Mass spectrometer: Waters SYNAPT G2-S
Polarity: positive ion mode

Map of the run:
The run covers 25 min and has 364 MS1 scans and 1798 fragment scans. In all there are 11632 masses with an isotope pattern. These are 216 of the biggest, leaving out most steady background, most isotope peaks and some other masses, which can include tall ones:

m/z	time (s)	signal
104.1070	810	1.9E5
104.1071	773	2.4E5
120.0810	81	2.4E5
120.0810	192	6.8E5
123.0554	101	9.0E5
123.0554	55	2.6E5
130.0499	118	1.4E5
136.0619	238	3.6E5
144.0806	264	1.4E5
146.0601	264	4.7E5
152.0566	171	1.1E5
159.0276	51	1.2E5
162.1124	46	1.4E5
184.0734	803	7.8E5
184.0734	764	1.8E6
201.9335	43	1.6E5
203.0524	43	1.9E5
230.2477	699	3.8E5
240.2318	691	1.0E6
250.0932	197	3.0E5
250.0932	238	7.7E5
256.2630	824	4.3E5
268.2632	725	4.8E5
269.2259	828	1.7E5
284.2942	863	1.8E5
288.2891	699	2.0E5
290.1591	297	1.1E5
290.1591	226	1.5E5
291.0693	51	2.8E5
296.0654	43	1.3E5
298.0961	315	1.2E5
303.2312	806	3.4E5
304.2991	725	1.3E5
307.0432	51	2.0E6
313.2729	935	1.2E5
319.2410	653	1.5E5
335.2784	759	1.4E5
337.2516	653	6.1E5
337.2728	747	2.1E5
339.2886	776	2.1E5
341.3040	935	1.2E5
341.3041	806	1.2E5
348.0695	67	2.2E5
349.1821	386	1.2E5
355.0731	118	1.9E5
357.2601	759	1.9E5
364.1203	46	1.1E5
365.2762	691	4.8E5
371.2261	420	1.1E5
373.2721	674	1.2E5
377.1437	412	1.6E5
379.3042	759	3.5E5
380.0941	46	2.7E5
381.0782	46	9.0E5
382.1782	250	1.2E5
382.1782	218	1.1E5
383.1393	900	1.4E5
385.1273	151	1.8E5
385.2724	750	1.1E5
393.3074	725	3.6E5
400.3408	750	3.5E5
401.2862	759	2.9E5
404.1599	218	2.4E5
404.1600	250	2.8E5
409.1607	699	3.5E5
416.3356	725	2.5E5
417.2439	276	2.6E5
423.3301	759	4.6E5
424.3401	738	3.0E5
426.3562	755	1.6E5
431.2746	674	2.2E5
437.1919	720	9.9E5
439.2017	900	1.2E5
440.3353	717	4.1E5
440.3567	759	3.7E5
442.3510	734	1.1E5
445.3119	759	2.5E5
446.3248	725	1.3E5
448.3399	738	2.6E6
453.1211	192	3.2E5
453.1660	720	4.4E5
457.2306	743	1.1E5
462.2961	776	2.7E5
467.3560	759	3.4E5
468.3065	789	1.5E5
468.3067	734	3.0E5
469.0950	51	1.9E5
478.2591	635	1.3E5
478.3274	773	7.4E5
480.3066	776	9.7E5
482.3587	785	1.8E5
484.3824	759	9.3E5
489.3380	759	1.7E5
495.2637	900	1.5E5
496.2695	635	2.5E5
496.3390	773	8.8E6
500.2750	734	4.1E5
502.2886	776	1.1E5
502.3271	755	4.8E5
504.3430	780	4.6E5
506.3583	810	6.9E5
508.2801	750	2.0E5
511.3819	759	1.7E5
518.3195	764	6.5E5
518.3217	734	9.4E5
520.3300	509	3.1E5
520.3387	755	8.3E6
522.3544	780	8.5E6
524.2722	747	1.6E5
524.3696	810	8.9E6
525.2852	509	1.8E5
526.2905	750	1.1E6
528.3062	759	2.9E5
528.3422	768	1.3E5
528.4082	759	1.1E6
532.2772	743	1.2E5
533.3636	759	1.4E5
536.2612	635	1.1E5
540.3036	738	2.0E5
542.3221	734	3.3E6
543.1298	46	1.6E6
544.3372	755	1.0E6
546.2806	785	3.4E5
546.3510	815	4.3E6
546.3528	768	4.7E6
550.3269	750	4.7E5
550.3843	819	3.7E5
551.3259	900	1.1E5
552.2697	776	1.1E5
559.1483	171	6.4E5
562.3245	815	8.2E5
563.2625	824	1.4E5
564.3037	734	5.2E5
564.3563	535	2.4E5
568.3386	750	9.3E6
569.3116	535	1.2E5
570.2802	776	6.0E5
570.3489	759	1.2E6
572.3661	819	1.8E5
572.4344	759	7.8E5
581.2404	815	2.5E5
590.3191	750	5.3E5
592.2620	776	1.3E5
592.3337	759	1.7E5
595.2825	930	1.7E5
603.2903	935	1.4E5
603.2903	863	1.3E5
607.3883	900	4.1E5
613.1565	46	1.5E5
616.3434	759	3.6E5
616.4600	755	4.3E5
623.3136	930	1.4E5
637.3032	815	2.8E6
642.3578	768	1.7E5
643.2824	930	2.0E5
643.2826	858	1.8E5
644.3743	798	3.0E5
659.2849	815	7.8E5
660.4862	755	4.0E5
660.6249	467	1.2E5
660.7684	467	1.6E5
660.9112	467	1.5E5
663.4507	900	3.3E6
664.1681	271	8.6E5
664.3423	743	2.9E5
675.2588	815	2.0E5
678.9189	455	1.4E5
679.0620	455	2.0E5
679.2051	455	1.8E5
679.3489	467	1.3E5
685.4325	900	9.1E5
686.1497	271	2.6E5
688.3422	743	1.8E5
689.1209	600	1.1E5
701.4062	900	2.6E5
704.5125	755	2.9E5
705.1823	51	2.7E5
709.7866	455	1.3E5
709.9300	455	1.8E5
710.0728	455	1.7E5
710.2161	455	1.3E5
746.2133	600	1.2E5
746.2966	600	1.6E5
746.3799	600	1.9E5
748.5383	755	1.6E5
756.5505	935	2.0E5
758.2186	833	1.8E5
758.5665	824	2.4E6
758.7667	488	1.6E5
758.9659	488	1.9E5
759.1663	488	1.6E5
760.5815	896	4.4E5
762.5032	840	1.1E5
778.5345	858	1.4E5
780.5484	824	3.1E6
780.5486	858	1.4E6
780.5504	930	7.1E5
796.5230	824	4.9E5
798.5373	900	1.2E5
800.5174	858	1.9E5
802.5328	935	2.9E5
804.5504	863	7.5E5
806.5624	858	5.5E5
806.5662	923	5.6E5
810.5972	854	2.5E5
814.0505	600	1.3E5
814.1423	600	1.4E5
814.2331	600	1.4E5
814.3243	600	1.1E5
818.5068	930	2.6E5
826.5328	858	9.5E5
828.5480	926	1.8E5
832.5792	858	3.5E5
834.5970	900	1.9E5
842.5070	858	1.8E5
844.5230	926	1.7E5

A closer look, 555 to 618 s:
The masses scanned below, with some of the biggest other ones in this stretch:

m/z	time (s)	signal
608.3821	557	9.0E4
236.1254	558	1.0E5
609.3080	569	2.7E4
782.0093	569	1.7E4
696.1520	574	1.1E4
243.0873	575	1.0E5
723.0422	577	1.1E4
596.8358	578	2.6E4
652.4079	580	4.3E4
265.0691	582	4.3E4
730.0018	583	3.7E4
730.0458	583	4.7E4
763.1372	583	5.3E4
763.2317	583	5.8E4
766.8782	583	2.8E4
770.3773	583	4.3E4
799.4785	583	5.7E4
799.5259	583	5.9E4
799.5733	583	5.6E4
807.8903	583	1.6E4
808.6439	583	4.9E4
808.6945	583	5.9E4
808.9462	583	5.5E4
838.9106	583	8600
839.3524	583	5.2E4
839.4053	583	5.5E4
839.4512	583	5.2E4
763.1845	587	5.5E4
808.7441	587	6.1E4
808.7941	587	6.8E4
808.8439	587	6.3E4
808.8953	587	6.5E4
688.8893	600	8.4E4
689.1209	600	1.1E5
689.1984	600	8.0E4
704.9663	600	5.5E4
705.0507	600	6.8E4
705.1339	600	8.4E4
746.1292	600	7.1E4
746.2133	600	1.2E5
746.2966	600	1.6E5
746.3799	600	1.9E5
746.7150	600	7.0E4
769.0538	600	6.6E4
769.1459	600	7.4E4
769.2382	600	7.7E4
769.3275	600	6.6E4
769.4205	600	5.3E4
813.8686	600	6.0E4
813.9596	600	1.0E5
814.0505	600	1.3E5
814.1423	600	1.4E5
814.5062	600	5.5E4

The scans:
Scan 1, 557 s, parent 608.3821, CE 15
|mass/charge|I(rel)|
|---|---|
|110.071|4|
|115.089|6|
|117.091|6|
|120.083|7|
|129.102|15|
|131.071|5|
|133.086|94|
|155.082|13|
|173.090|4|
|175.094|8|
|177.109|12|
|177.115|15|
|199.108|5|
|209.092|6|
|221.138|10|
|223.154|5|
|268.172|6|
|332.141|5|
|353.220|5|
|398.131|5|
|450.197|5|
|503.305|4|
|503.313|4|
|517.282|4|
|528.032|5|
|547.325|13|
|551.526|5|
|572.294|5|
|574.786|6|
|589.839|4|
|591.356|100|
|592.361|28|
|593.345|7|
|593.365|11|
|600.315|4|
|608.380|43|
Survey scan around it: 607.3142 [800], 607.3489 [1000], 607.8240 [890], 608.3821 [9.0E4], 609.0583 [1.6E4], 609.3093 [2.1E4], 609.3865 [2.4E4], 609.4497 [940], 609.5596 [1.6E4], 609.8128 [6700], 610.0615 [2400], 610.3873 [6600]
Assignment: Losses from the precursor: NH3 to 591.356. Likely HO-PEG13-OH, OCCOCCOCCOCCOCCOCCOCCOCCOCCOCCOCCOCCOCCO (C26H54O14, [M+NH4]+). This scan alone may not settle the call. Confidence 0.76.
Ranked candidates for C26H54O14 [M+NH4]+: HO-PEG13-OH, OCCOCCOCCOCCOCCOCCOCCOCCOCCOCCOCCOCCOCCO 0.76; other 0.24

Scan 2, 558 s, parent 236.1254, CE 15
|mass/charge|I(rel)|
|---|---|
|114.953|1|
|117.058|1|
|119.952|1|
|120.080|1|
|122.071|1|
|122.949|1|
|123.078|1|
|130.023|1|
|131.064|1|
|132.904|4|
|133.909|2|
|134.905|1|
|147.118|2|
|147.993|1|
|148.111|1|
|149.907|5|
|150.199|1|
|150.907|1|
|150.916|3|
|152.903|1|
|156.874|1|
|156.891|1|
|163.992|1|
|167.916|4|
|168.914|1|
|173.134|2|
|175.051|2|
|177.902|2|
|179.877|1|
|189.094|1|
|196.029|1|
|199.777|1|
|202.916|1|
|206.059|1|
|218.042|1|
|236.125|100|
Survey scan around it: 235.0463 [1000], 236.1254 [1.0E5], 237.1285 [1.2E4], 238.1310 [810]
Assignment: Unknown.

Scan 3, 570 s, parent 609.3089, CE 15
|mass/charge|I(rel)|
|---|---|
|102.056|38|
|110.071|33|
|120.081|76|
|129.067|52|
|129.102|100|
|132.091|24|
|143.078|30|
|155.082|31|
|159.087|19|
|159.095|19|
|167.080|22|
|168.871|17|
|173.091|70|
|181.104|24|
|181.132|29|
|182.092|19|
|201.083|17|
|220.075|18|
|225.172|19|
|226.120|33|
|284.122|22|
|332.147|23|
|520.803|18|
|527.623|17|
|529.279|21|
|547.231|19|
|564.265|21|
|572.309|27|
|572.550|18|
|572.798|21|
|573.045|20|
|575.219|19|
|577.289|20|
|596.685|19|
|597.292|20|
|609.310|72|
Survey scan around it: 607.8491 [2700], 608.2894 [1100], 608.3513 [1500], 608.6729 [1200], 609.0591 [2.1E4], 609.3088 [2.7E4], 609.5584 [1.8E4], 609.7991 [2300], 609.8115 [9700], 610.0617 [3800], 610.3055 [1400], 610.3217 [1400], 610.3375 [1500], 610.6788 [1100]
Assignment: By mass alone: 120.081 C8H10N+. Possible markers: 120.081 (phenylalanine immonium). The spectrum may be mixed.

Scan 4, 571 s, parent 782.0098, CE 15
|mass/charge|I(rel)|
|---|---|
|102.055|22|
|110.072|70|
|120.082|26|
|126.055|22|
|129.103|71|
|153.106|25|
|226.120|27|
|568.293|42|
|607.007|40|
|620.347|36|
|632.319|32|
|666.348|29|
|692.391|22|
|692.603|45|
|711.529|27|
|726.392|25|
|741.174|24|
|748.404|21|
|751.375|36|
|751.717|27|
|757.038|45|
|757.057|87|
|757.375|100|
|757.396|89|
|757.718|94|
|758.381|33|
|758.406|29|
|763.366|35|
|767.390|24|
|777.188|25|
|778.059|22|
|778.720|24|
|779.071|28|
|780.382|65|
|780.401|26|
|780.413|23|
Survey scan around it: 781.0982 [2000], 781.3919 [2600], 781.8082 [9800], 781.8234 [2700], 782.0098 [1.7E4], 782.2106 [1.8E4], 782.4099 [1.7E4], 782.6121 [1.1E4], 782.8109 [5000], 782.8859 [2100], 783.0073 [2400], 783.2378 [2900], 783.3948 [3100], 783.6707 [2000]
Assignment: By mass alone: 120.082 C8H10N+, 102.055 C4H8NO2+. Possible markers: 120.082 (phenylalanine immonium). The spectrum may be mixed.

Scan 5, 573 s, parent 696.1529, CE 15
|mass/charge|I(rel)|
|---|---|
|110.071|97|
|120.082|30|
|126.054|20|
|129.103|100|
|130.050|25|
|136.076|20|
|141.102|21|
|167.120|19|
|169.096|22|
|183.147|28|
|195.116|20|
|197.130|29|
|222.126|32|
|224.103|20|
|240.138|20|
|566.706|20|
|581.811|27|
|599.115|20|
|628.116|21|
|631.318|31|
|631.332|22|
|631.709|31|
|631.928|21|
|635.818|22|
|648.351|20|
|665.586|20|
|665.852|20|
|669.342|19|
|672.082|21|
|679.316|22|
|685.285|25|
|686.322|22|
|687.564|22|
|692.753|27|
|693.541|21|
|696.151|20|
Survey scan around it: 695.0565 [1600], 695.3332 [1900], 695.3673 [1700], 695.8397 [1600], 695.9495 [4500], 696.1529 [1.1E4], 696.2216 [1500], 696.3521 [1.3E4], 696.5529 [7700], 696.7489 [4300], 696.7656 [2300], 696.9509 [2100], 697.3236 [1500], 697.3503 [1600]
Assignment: By mass alone: 136.076 C8H10NO+, 130.050 C5H8NO3+, 129.103 C6H13N2O+. Possible markers: 136.076 (tyrosine immonium). The spectrum may be mixed.

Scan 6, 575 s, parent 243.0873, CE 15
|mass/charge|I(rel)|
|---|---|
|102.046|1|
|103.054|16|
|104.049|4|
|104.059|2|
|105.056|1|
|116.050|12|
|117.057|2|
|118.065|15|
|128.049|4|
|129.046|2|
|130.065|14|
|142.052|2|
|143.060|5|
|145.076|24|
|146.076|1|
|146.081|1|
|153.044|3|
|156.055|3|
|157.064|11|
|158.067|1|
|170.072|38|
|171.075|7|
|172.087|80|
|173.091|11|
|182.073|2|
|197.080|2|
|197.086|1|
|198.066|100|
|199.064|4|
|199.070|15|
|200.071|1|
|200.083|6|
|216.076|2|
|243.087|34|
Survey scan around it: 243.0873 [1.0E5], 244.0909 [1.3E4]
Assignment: C12H10N4O2, seen as [M+H]+. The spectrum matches lumichrome, Cc1cc2nc3nc(O)nc(O)c3nc2cc1C (MSI level 2). Class: Organoheterocyclic compounds / Pteridines and derivatives.

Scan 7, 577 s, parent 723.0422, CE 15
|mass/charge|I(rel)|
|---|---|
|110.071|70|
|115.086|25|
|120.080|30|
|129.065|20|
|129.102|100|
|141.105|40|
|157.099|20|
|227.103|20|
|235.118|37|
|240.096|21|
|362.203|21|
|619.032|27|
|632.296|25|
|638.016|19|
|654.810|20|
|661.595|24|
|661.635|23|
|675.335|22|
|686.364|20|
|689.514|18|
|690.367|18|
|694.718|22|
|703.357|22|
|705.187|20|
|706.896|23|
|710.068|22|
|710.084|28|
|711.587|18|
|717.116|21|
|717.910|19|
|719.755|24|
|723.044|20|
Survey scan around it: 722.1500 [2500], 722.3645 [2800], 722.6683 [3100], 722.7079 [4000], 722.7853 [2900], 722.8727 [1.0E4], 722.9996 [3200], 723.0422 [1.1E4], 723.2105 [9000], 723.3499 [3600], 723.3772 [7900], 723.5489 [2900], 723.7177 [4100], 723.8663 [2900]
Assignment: By mass alone: 129.065 C5H9N2O2+, 115.086 C5H11N2O+. The spectrum may be mixed.

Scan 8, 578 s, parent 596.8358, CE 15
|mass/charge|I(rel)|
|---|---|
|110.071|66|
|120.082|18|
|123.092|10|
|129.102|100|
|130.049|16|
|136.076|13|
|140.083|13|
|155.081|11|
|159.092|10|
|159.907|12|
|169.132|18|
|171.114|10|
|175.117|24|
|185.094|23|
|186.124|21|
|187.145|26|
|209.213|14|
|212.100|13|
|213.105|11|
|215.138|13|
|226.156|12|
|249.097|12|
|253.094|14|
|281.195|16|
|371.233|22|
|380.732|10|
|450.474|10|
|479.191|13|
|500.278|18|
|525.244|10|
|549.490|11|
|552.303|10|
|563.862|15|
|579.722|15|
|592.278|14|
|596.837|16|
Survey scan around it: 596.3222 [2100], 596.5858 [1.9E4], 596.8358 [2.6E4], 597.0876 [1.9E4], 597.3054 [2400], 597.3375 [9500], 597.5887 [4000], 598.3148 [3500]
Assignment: By mass alone: 123.092 C7H11N2+, 120.082 C8H10N+. Possible markers: 120.082 (phenylalanine immonium). The spectrum may be mixed.

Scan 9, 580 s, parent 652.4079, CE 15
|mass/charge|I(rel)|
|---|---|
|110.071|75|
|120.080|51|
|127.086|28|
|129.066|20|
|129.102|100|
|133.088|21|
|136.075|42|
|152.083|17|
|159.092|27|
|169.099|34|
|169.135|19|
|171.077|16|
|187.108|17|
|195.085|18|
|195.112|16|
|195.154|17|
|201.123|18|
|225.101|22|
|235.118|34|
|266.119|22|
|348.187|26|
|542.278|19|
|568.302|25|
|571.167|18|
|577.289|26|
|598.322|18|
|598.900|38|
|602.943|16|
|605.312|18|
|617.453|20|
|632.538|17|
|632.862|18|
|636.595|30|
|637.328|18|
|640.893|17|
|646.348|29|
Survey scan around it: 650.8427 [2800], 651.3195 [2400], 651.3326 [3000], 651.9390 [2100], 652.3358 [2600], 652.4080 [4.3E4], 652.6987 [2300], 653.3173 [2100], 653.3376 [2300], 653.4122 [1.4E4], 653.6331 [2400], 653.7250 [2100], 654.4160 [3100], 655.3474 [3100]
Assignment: Ion formula probably C28H62NO15+. This scan alone may not settle the call. Some main peaks are unassigned, so the spectrum may be mixed. The spectrum may be mixed.

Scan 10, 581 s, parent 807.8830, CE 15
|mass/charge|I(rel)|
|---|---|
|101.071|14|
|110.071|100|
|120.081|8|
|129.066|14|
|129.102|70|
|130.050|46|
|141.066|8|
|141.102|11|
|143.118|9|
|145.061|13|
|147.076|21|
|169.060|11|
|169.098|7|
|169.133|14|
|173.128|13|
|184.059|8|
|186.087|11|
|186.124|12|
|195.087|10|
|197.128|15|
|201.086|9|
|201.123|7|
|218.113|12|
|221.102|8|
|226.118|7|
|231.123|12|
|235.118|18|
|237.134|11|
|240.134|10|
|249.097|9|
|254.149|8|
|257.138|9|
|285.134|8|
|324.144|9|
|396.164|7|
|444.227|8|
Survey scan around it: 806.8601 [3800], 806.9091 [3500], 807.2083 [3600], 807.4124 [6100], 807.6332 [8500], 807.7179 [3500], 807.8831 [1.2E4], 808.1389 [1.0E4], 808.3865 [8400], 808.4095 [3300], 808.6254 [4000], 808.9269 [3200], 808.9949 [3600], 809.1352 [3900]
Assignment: By mass alone: 130.050 C5H8NO3+, 120.081 C8H10N+, 101.071 C4H9N2O+. The spectrum may be mixed.

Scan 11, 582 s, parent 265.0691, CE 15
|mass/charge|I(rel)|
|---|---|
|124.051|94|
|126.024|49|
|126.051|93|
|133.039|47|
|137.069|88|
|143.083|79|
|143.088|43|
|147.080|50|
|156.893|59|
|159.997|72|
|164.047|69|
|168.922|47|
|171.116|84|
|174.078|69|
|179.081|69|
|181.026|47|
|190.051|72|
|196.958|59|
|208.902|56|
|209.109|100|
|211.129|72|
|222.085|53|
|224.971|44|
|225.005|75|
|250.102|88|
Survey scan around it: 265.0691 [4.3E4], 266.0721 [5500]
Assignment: The ion is C12H10N4NaO2+. This ion alone may not settle the call. Some main peaks are unassigned, so the spectrum may be mixed.

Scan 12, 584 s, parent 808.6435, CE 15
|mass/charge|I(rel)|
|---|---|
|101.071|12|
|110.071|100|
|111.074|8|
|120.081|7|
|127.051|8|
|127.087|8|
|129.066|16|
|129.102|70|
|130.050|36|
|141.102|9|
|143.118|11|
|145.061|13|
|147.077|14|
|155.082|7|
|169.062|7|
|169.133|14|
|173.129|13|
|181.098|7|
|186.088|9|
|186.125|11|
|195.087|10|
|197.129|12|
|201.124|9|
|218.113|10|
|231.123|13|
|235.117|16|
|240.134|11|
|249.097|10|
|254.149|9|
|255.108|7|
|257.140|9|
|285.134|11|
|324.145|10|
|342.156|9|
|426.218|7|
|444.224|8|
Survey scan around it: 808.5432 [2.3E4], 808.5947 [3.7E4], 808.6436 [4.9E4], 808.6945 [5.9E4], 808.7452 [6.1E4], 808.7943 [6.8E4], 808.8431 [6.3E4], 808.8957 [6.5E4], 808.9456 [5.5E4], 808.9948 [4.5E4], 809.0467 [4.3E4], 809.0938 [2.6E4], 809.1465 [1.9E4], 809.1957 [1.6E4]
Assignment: By mass alone: 130.050 C5H8NO3+, 120.081 C8H10N+, 101.071 C4H9N2O+. The spectrum may be mixed.

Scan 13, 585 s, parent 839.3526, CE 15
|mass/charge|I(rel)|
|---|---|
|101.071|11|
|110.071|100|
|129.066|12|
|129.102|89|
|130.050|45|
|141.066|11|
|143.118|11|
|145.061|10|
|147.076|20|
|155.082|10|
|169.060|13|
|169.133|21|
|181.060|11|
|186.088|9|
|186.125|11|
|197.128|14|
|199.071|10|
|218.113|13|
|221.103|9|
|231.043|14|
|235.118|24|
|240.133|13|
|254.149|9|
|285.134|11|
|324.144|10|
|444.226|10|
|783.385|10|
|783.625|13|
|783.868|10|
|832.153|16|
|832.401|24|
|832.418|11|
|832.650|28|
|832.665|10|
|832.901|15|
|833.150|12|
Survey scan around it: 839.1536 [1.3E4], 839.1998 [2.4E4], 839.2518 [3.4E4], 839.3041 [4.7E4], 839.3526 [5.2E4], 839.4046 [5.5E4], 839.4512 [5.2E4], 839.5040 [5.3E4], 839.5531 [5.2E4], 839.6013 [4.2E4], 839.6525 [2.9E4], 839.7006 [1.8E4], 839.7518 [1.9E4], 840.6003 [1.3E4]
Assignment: By mass alone: 130.050 C5H8NO3+, 101.071 C4H9N2O+. The spectrum may be mixed.

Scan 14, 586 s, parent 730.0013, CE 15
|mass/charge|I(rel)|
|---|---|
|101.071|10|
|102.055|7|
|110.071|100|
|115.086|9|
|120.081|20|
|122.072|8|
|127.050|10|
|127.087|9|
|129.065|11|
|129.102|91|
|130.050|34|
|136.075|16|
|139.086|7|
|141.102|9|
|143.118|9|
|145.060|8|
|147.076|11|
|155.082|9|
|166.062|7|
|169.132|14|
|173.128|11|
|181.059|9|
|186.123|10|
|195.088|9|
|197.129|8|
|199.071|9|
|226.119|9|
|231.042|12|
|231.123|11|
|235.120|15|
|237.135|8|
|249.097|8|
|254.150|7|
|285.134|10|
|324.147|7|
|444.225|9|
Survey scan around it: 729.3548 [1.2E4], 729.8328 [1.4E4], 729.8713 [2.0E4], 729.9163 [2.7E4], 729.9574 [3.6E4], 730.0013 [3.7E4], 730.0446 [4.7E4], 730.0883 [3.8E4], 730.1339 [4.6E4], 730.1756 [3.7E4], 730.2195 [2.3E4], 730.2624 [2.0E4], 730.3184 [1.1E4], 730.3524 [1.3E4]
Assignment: By mass alone: 147.076 C5H11N2O3+, 130.050 C5H8NO3+, 120.081 C8H10N+, 115.086 C5H11N2O+, 101.071 C4H9N2O+. Possible markers: 120.081 (phenylalanine immonium). The spectrum may be mixed.

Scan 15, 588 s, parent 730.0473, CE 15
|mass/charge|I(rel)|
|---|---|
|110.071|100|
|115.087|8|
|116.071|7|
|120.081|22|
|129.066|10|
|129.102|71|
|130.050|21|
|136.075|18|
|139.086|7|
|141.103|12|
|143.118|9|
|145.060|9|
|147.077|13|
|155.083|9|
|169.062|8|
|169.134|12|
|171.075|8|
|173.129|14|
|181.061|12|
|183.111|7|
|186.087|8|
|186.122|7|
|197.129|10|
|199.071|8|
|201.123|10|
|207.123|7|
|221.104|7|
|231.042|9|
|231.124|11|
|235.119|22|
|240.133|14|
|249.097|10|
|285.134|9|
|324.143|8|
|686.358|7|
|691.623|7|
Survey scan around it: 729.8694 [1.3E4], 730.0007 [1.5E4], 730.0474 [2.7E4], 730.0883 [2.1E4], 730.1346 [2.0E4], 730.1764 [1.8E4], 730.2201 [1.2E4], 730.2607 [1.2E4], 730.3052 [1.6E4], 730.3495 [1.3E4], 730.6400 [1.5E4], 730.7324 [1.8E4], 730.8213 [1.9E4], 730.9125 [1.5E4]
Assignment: By mass alone: 145.060 C5H9N2O3+, 130.050 C5H8NO3+, 120.081 C8H10N+, 116.071 C5H10NO2+, 115.087 C5H11N2O+. Possible markers: 120.081 (phenylalanine immonium). The spectrum may be mixed.

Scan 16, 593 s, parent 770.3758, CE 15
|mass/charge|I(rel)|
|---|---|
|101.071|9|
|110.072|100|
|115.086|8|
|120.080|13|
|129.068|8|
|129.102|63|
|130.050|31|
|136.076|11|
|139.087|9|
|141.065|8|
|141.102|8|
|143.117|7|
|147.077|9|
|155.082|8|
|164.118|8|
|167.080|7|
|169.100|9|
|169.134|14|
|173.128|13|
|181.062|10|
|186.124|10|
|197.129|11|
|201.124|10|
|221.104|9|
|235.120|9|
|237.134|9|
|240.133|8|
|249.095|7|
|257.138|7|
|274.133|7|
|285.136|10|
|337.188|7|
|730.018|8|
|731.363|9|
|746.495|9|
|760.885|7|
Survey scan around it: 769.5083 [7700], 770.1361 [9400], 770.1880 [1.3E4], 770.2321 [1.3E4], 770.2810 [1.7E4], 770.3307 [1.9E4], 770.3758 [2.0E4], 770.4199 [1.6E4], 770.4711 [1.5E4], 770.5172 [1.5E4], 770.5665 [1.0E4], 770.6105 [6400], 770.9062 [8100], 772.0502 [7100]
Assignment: By mass alone: 139.087 C7H11N2O+, 130.050 C5H8NO3+, 115.086 C5H11N2O+, 101.071 C4H9N2O+. The spectrum may be mixed.

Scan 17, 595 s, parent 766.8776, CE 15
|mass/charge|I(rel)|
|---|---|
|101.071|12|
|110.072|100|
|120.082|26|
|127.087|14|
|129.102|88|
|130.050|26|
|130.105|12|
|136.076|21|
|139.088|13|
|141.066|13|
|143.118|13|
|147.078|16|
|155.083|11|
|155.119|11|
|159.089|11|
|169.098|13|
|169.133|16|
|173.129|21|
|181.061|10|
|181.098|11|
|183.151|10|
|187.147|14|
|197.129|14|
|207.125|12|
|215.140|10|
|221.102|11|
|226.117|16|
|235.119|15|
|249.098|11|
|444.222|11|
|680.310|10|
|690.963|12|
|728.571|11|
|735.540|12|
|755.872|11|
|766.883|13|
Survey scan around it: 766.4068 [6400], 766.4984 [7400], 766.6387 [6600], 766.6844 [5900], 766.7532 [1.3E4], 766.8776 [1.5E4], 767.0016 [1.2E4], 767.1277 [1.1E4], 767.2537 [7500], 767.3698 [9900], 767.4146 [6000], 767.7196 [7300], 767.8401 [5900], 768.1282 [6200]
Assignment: By mass alone: 139.088 C7H11N2O+, 130.050 C5H8NO3+, 127.087 C6H11N2O+, 120.082 C8H10N+, 101.071 C4H9N2O+. Possible markers: 120.082 (phenylalanine immonium). The spectrum may be mixed.

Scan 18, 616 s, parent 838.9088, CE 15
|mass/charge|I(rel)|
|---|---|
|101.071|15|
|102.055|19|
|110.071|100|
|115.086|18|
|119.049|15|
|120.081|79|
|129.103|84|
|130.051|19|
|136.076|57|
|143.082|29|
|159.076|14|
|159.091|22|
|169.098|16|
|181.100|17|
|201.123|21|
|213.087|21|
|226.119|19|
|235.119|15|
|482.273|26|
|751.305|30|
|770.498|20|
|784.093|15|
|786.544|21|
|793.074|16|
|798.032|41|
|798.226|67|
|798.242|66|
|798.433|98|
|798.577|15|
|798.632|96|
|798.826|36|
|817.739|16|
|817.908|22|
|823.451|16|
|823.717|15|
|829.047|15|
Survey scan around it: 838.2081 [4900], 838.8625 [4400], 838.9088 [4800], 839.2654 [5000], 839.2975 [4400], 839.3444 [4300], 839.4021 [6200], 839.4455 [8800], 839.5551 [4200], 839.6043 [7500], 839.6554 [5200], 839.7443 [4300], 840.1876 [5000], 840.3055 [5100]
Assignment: By mass alone: 120.081 C8H10N+, 115.086 C5H11N2O+, 102.055 C4H8NO2+, 101.071 C4H9N2O+. Possible markers: 120.081 (phenylalanine immonium). The spectrum may be mixed.

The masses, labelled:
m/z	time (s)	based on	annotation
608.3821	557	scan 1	likely HO-PEG13-OH, C26H54O14 [M+NH4]+, usually a lab contaminant
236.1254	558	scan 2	unassigned
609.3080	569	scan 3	unassigned
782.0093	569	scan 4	unassigned
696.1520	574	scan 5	unassigned
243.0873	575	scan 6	putatively lumichrome, C12H10N4O2 [M+H]+
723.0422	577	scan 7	unassigned
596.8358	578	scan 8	unassigned
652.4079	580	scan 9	tentatively C28H62NO15+ (the spectrum may be mixed)
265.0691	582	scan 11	probably C12H10N4NaO2+ (the spectrum may be mixed)
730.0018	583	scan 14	unassigned
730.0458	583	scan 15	unassigned
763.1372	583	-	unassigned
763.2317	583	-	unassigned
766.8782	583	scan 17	unassigned
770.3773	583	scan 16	unassigned
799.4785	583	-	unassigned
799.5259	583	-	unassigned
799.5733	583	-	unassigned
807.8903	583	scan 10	unassigned
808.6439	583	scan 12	unassigned
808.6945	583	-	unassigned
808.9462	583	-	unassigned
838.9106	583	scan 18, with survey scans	probably an isotope peak of 838.5858
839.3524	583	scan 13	unassigned
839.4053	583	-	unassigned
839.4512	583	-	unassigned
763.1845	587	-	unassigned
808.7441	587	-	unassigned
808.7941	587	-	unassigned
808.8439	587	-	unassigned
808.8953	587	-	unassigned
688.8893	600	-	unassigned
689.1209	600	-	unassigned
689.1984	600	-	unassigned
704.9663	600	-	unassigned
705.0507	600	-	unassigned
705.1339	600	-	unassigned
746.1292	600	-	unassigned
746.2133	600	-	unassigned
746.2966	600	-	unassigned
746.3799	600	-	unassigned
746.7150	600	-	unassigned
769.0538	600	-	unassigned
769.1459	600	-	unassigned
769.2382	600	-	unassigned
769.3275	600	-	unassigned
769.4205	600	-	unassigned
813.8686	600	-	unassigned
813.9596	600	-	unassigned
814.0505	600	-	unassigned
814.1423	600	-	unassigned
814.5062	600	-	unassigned